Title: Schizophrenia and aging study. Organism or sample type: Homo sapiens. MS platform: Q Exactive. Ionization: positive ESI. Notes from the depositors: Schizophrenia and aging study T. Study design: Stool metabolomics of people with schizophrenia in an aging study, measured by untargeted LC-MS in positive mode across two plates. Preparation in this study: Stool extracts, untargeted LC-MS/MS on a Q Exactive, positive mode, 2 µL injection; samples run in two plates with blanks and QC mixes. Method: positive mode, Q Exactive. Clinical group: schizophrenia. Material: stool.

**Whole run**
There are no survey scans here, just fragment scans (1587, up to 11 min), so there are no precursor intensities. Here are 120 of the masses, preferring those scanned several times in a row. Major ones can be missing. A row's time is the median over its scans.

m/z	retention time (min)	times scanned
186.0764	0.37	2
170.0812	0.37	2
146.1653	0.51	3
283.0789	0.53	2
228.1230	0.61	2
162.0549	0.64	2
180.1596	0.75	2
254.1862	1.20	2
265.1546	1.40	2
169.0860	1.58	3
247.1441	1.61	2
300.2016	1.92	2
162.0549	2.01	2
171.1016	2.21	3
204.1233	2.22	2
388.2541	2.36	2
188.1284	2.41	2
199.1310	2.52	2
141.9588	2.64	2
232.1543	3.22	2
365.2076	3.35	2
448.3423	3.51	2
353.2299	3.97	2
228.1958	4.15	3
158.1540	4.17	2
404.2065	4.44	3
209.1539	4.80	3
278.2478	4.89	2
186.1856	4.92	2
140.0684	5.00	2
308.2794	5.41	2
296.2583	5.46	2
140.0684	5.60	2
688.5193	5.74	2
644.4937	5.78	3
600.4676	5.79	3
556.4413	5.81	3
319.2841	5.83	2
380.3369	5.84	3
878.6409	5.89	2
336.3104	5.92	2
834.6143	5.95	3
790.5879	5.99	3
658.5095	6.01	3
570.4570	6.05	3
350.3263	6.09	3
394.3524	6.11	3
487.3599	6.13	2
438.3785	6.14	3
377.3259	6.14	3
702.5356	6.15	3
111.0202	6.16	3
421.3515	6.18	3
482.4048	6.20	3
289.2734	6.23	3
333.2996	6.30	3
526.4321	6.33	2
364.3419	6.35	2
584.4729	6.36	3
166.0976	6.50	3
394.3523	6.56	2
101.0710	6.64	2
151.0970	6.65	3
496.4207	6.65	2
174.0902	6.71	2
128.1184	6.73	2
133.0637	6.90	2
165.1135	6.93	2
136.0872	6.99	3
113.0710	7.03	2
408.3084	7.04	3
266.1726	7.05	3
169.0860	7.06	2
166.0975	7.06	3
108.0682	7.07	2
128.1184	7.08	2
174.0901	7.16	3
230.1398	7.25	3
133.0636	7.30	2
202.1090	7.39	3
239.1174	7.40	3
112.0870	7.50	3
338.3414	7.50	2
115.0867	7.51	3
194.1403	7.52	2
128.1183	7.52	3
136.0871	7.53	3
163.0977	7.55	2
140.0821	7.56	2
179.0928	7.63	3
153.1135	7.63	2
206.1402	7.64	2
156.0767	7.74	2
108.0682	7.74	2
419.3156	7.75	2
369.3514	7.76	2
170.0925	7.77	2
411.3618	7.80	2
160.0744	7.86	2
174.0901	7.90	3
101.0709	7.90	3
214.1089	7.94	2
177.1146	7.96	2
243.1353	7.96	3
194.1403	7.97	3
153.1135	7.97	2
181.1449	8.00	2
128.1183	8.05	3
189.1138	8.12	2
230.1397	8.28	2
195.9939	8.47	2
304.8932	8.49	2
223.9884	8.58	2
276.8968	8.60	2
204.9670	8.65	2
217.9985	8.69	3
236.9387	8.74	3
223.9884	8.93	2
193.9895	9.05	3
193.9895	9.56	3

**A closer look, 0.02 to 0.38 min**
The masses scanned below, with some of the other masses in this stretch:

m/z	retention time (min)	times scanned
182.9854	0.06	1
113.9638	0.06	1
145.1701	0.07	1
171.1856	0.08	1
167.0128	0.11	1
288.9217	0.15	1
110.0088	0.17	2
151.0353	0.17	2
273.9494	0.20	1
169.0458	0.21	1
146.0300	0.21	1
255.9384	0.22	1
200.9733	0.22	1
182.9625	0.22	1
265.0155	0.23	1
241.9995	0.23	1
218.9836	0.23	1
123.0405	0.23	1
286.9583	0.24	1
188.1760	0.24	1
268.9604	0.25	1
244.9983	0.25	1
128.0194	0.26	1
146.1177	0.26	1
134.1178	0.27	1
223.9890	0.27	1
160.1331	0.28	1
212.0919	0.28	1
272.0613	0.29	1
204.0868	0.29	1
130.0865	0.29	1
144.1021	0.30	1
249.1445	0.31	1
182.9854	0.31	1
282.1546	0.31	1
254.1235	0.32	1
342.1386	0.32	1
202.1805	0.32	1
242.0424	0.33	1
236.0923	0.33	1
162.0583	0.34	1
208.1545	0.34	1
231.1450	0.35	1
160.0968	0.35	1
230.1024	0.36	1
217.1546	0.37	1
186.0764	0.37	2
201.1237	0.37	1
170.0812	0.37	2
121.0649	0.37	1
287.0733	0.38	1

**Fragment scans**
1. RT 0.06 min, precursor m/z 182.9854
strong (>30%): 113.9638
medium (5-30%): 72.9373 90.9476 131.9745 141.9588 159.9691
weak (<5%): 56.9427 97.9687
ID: Likely inorganic or metal-containing ion.

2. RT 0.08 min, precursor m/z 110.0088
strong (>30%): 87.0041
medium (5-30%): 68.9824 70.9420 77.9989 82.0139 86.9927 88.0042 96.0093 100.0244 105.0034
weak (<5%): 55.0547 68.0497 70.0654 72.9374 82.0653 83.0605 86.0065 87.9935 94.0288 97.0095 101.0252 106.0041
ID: Likely magnesium adduct ion: MgC3H4NO2+.

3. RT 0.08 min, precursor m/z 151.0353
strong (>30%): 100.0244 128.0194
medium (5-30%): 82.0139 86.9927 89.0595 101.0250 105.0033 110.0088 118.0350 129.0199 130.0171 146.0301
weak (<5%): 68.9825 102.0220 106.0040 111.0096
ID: Likely magnesium adduct ion: MgC5H7N2O2+.

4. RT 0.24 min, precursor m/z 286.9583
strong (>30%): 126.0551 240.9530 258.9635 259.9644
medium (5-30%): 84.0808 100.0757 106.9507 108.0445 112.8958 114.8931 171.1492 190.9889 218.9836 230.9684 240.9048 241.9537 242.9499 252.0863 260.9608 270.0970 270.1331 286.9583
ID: Likely inorganic or metal-containing ion.

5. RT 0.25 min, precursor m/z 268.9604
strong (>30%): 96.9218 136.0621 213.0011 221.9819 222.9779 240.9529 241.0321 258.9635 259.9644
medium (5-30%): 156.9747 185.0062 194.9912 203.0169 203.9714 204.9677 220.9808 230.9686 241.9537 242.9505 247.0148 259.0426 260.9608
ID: Likely inorganic or metal-containing ion.

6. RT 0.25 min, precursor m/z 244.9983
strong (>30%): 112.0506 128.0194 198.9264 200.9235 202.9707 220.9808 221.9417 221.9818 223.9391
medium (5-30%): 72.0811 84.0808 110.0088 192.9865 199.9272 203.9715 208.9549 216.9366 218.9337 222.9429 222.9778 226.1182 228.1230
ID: Likely inorganic or metal-containing ion.

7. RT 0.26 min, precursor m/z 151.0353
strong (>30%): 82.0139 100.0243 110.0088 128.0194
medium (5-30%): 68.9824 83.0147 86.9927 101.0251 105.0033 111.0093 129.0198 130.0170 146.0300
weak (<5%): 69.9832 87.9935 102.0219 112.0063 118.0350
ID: Likely magnesium adduct ion: MgC5H7N2O2+.

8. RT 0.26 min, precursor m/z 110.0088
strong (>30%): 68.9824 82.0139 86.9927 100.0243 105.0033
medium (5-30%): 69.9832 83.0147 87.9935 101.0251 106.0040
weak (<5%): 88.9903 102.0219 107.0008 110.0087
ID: Likely magnesium adduct ion: MgC3H4NO2+.

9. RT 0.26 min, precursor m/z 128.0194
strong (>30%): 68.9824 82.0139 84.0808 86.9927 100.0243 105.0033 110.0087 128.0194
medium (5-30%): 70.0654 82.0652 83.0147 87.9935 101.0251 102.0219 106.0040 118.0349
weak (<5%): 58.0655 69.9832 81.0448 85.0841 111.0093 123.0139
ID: Likely magnesium adduct ion: MgC3H6NO3+.

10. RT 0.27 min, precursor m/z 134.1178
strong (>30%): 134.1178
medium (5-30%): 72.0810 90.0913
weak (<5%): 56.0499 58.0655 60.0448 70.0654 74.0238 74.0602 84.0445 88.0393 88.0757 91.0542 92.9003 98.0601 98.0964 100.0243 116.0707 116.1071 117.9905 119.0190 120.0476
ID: Best ion formula, uncertain: C6H16NO2+. This spectrum alone may not be enough to confirm it.
Possible structures for C6H16NO2 [M]+ (probability):
- bis(2-hydroxyethyl)-dimethylazanium, C[N+](C)(CCO)CCO: 0.34
- other: 0.66
Peak assignments:
- 56.0499 C3H6N+
- 58.0655 C3H8N+ (C3H8O2 lost)
- 60.0448 C2H6NO+ (C4H10O lost)
- 70.0654 C4H8N+
- 72.0810 C4H10N+ (C2H6O2 lost)
- 74.0602 C3H8NO+ (C3H8O lost)
- 88.0757 C4H10NO+ (C2H6O lost)
- 90.0913 C4H12NO+ (C2H4O lost)
- 98.0964 C6H12N+ (2 H2O lost)
- 116.1071 C6H14NO+ (H2O lost)
- 134.1178 precursor

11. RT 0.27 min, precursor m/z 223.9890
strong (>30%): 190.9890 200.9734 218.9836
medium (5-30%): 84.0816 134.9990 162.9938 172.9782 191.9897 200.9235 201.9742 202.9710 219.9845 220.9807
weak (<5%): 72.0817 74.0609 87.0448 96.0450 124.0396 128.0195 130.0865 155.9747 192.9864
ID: Likely metal adduct ion.

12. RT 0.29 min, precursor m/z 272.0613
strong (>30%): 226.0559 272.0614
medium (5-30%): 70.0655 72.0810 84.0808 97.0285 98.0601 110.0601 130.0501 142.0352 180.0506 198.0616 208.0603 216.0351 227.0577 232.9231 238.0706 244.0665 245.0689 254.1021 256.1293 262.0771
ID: Losses from the precursor: CO to 244.0665, CH2O2 to 226.0559, C2H2O3 to 198.0616. Small ions: 70.0655 C4H8N+.

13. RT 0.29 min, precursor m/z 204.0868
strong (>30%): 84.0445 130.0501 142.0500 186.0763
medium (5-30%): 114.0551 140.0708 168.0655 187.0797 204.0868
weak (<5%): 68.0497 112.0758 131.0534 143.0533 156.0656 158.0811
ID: C8H14NO5+; most likely C8H13NO5 as [M+H]+. No structure assigned. Likely class: Carboxylic acids and derivatives.
Peak assignments:
- 84.0445 C4H6NO+
- 114.0551 C5H8NO2+ (C3H6O3 lost)
- 130.0501 C5H8NO3+ (C3H6O2 lost)
- 140.0708 C7H10NO2+ (CH2O2 + H2O lost)
- 142.0500 C6H8NO3+ (C2H6O2 lost)
- 168.0655 C8H10NO3+ (2 H2O lost)
- 186.0763 C8H12NO4+ (H2O lost)
- 204.0868 precursor

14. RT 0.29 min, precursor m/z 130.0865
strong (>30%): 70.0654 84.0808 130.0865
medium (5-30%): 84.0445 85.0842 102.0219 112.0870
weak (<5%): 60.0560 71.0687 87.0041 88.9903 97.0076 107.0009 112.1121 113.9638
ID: C6H12NO2+; most likely C6H11NO2 as [M+H]+. No structure assigned. Likely class: Carboxylic acids and derivatives. A better scan would help confirm this.
Possible structures for C6H11NO2 [M+H]+ (probability):
- Pipecolic acid, O=C(O)C1CCCCN1: 0.32
- N-Methyl-L-proline, CN1CCCC1C(=O)O: 0.03
- other: 0.65
Peak assignments:
- 70.0654 C4H8N+ (C2H4O2 lost)
- 84.0445 C4H6NO+ (C2H6O lost)
- 84.0808 C5H10N+ (CH2O2 lost)
- 130.0865 precursor

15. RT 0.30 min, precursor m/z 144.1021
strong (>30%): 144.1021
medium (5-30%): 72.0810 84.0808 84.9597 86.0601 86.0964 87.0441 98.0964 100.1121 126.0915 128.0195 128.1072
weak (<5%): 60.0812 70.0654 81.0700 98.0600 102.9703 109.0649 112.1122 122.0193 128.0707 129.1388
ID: Composition C7H14NO2+; not identified further.
Peak assignments:
- 60.0812 C3H10N+ (C4H4O2 lost)
- 70.0654 C4H8N+ (C3H6O2 lost)
- 72.0810 C4H10N+ (C3H4O2 lost)
- 81.0700 C6H9+ (CH5NO2 lost)
- 84.0808 C5H10N+ (C2H4O2 lost)
- 86.0601 C4H8NO+ (C3H6O lost)
- 86.0964 C5H12N+ (C2H2O2 lost)
- 87.0441 C4H7O2+ (C3H7N lost)
- 98.0600 C5H8NO+ (C2H6O lost)
- 98.0964 C6H12N+ (CH2O2 lost)
- 100.1121 C6H14N+ (CO2 lost)
- 109.0649 C7H9O+ (H2O + NH3 lost)
- 126.0915 C7H12NO+ (H2O lost)
- 128.0707 C6H10NO2+ (CH4 lost)
- 144.1021 precursor

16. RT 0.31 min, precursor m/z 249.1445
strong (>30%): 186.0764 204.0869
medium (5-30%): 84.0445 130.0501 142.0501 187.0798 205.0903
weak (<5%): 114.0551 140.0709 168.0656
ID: C10H21N2O5+; most likely C10H17NO5 as [M+NH4]+. No structure assigned. Likely class: Carboxylic acids and derivatives.
Peak assignments:
- 84.0445 C4H6NO+
- 114.0551 C5H8NO2+
- 130.0501 C5H8NO3+
- 186.0764 C8H12NO4+
- 204.0869 C8H14NO5+ (C2H7N lost)

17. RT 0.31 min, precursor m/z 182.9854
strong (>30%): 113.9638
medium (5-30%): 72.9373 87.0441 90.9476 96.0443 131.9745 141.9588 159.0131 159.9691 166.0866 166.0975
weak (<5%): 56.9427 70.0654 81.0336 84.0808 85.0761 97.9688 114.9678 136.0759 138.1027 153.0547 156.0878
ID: Likely inorganic or metal-containing ion.

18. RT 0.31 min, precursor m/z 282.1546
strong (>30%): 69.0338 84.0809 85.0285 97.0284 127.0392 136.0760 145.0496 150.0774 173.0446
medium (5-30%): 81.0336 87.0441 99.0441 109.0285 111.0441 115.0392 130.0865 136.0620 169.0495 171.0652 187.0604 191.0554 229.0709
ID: Best ion formula, uncertain: C11H24NO7+. This ion alone may not settle the call.
Peak assignments:
- 69.0338 C4H5O+
- 81.0336 C5H5O+
- 84.0809 C5H10N+
- 85.0285 C4H5O2+
- 87.0441 C4H7O2+
- 97.0284 C5H5O2+
- 99.0441 C5H7O2+
- 109.0285 C6H5O2+
- 111.0441 C6H7O2+
- 115.0392 C5H7O3+
- 127.0392 C6H7O3+
- 130.0865 C6H12NO2+
- 136.0760 C8H10NO+
- 145.0496 C6H9O4+
- 169.0495 C8H9O4+
- 171.0652 C8H11O4+
- 187.0604 C8H11O5+

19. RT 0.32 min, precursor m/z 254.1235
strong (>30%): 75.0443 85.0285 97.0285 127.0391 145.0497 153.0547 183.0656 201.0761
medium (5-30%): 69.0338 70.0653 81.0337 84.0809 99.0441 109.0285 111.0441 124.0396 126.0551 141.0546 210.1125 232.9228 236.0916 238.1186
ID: Best ion formula, uncertain: C9H20NO7+.
Possible structures for C9H16O7 [M+NH4]+ (probability):
- OCC1OC(OC2CC2O)C(O)C(O)C1O: 0.20
- 2-(hydroxymethyl)-6-(oxetan-2-yloxy)oxane-3,4,5-triol, OCC1OC(OC2CCO2)C(O)C(O)C1O: 0.12
- COC1OC(CO)C(OC(C)=O)C(O)C1O: 0.07
- 2-(hydroxymethyl)-6-(oxiran-2-ylmethoxy)oxane-3,4,5-triol, OCC1OC(OCC2CO2)C(O)C(O)C1O: 0.04
- other: 0.57
Peak assignments:
- 69.0338 C4H5O+
- 70.0653 C4H8N+
- 75.0443 C3H7O2+
- 81.0337 C5H5O+
- 84.0809 C5H10N+
- 85.0285 C4H5O2+
- 97.0285 C5H5O2+
- 99.0441 C5H7O2+
- 109.0285 C6H5O2+
- 111.0441 C6H7O2+
- 124.0396 C6H6NO2+
- 126.0551 C6H8NO2+
- 127.0391 C6H7O3+
- 141.0546 C7H9O3+
- 145.0497 C6H9O4+
- 153.0547 C8H9O3+
- 183.0656 C9H11O4+
- 201.0761 C9H13O5+ (2 H2O + NH3 lost)

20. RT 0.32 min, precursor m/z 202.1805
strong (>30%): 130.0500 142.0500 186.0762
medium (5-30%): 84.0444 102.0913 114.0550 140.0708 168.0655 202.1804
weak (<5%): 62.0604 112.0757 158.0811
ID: Composition C11H24NO2+; not identified further. Much of the strong signal is not assigned to this ion.

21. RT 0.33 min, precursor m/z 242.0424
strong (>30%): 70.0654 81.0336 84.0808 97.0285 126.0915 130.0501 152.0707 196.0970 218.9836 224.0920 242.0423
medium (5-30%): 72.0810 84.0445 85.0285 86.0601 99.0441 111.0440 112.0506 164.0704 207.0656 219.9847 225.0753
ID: Comes out with scan 13, and the two masses fit one molecule, C8H13NO5, as [M+H]+ there and [M+K]+ here. Without that clue: Small ions: 130.0501 C5H8NO3+, 112.0506 C4H6N3O+, 111.0440 C6H7O2+, 99.0441 C5H7O2+, 97.0285 C5H5O2+, 86.0601 C4H8NO+, 85.0285 C4H5O2+, 84.0808 C5H10N+, 84.0445 C4H6NO+, 81.0336 C5H5O+, 72.0810 C4H10N+, 70.0654 C4H8N+.

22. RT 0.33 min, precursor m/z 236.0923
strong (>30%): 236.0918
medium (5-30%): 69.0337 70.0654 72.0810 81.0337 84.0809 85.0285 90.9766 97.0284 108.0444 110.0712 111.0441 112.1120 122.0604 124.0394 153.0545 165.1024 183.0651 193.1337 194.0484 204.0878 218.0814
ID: Tentative formulas, best first: C12H14NO4+, score 0.85. If right, neutral C12H13NO4, [M+H]+. Under C12H14NO4+: fragments: 218.0814 C12H12NO3+, 183.0651 C9H11O4+, 153.0545 C8H9O3+, 124.0394 C6H6NO2+, 122.0604 C7H8NO+, 111.0441 C6H7O2+, 108.0444 C6H6NO+, 97.0284 C5H5O2+, 85.0285 C4H5O2+, 84.0809 C5H10N+, 81.0337 C5H5O+, 72.0810 C4H10N+, 70.0654 C4H8N+, 69.0337 C4H5O+. Losses from the precursor: H2O to 218.0814.

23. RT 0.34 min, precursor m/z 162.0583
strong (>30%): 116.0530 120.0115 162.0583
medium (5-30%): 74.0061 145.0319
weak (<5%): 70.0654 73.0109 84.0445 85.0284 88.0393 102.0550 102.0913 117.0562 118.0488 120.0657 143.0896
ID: [M+H]+ of C6H11NO2S; best candidate, uncertain: S-allyl-L-cysteine, C=CCSCC(N)C(=O)O. Likely class: Carboxylic acids and derivatives.
Possible structures for C6H11NO2S [M+H]+ (probability):
- S-allyl-L-cysteine, C=CCSCC(N)C(=O)O: 0.58
- 6-methylthiomorpholine-3-carboxylic acid, CC1CNC(C(=O)O)CS1: 0.05
- 5-methylthiomorpholine-3-carboxylic acid, CC1CSCC(C(=O)O)N1: 0.03
- other: 0.34
Peak assignments:
- 74.0061 C2H4NS+ (C4H8O2 lost)
- 102.0550 C4H8NO2+ (C2H4S lost)
- 116.0530 C5H10NS+ (CH2O2 lost)
- 120.0115 C3H6NO2S+ (C3H6 lost)
- 145.0319 C6H9O2S+ (NH3 lost)
- 162.0583 precursor

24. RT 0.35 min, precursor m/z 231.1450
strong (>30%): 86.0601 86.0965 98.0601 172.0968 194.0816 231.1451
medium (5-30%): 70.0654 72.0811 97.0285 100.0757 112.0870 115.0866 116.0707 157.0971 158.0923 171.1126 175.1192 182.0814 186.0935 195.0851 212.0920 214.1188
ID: C9H19N4O3+; most likely C9H18N4O3 as [M+H]+. No structure assigned.
Possible structures for C9H18N4O3 [M+H]+ (probability):
- CCC(=O)NC(CCCNC(=N)N)C(=O)O (in silico): 0.08
- CCC(=O)OC(=O)C(N)CCCN=C(N)N: 0.04
- other: 0.88
Peak assignments:
- 70.0654 C4H8N+
- 72.0811 C4H10N+
- 86.0601 C4H8NO+
- 86.0965 C5H12N+
- 97.0285 C5H5O2+
- 98.0601 C5H8NO+
- 100.0757 C5H10NO+
- 112.0870 C5H10N3+
- 115.0866 C5H11N2O+
- 116.0707 C5H10NO2+
- 157.0971 C7H13N2O2+ (C2H6N2O lost)
- 158.0923 C6H12N3O2+ (C3H7NO lost)
- 171.1126 C8H15N2O2+ (CH4N2O lost)
- 172.0968 C8H14NO3+ (CH5N3 lost)
- 175.1192 C6H15N4O2+ (C3H4O lost)
- 214.1188 C9H16N3O3+ (NH3 lost)
- 231.1451 precursor

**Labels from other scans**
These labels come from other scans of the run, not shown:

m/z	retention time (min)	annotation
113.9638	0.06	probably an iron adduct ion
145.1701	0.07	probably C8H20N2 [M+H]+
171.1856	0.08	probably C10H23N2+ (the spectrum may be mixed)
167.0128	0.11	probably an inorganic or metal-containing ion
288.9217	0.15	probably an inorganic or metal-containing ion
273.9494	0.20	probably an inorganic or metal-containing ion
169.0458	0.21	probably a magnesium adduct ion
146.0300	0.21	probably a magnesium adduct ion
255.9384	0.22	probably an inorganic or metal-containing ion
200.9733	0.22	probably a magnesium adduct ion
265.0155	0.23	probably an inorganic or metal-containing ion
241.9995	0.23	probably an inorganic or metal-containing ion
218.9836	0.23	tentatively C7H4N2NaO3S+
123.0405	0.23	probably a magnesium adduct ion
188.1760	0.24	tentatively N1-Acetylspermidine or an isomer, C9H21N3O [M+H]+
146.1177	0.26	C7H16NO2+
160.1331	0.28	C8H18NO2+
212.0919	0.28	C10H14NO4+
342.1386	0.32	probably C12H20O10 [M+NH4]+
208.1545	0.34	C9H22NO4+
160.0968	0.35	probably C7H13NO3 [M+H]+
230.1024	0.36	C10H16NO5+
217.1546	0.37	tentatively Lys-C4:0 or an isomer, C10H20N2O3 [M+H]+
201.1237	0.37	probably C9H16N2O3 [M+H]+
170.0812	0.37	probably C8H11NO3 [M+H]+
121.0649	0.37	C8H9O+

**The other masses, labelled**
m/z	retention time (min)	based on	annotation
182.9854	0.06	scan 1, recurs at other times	probably an inorganic or metal-containing ion (perhaps background, or a peak's tail)
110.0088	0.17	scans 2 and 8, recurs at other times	probably a magnesium adduct ion (perhaps background, or a peak's tail)
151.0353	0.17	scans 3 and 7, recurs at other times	probably a magnesium adduct ion (perhaps background, or a peak's tail)
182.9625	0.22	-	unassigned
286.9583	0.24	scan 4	probably an inorganic or metal-containing ion
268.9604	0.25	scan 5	probably an inorganic or metal-containing ion
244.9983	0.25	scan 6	probably an inorganic or metal-containing ion
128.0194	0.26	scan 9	probably a magnesium adduct ion
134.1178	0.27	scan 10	tentatively C6H16NO2+
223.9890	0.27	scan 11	probably a metal adduct ion
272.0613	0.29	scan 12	unassigned
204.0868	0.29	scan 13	probably C8H13NO5 [M+H]+
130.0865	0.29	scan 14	probably C6H11NO2 [M+H]+
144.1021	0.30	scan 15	C7H14NO2+
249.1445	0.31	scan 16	probably C10H17NO5 [M+NH4]+
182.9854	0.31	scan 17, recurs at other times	probably an inorganic or metal-containing ion (perhaps background, or a peak's tail)
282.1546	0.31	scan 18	tentatively C11H24NO7+
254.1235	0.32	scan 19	tentatively C9H20NO7+
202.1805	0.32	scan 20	probably C11H24NO2+ (the spectrum may be mixed)
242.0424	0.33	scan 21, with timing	probably [M+K]+ of the molecule that gives 204.0868 (C8H13NO5)
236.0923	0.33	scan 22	unassigned
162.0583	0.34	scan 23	tentatively S-allyl-L-cysteine, C6H11NO2S [M+H]+
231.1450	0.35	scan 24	probably C9H18N4O3 [M+H]+
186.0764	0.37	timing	probably [M+H-H2O]+ of the molecule that gives 204.0868 (C8H13NO5)
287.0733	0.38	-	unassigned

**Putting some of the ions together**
- At 0.29 min, 3 masses probably come from one molecule, C8H13NO5: 204.0868 [M+H]+, 242.0424 [M+K]+ and 186.0764 [M+H-H2O]+.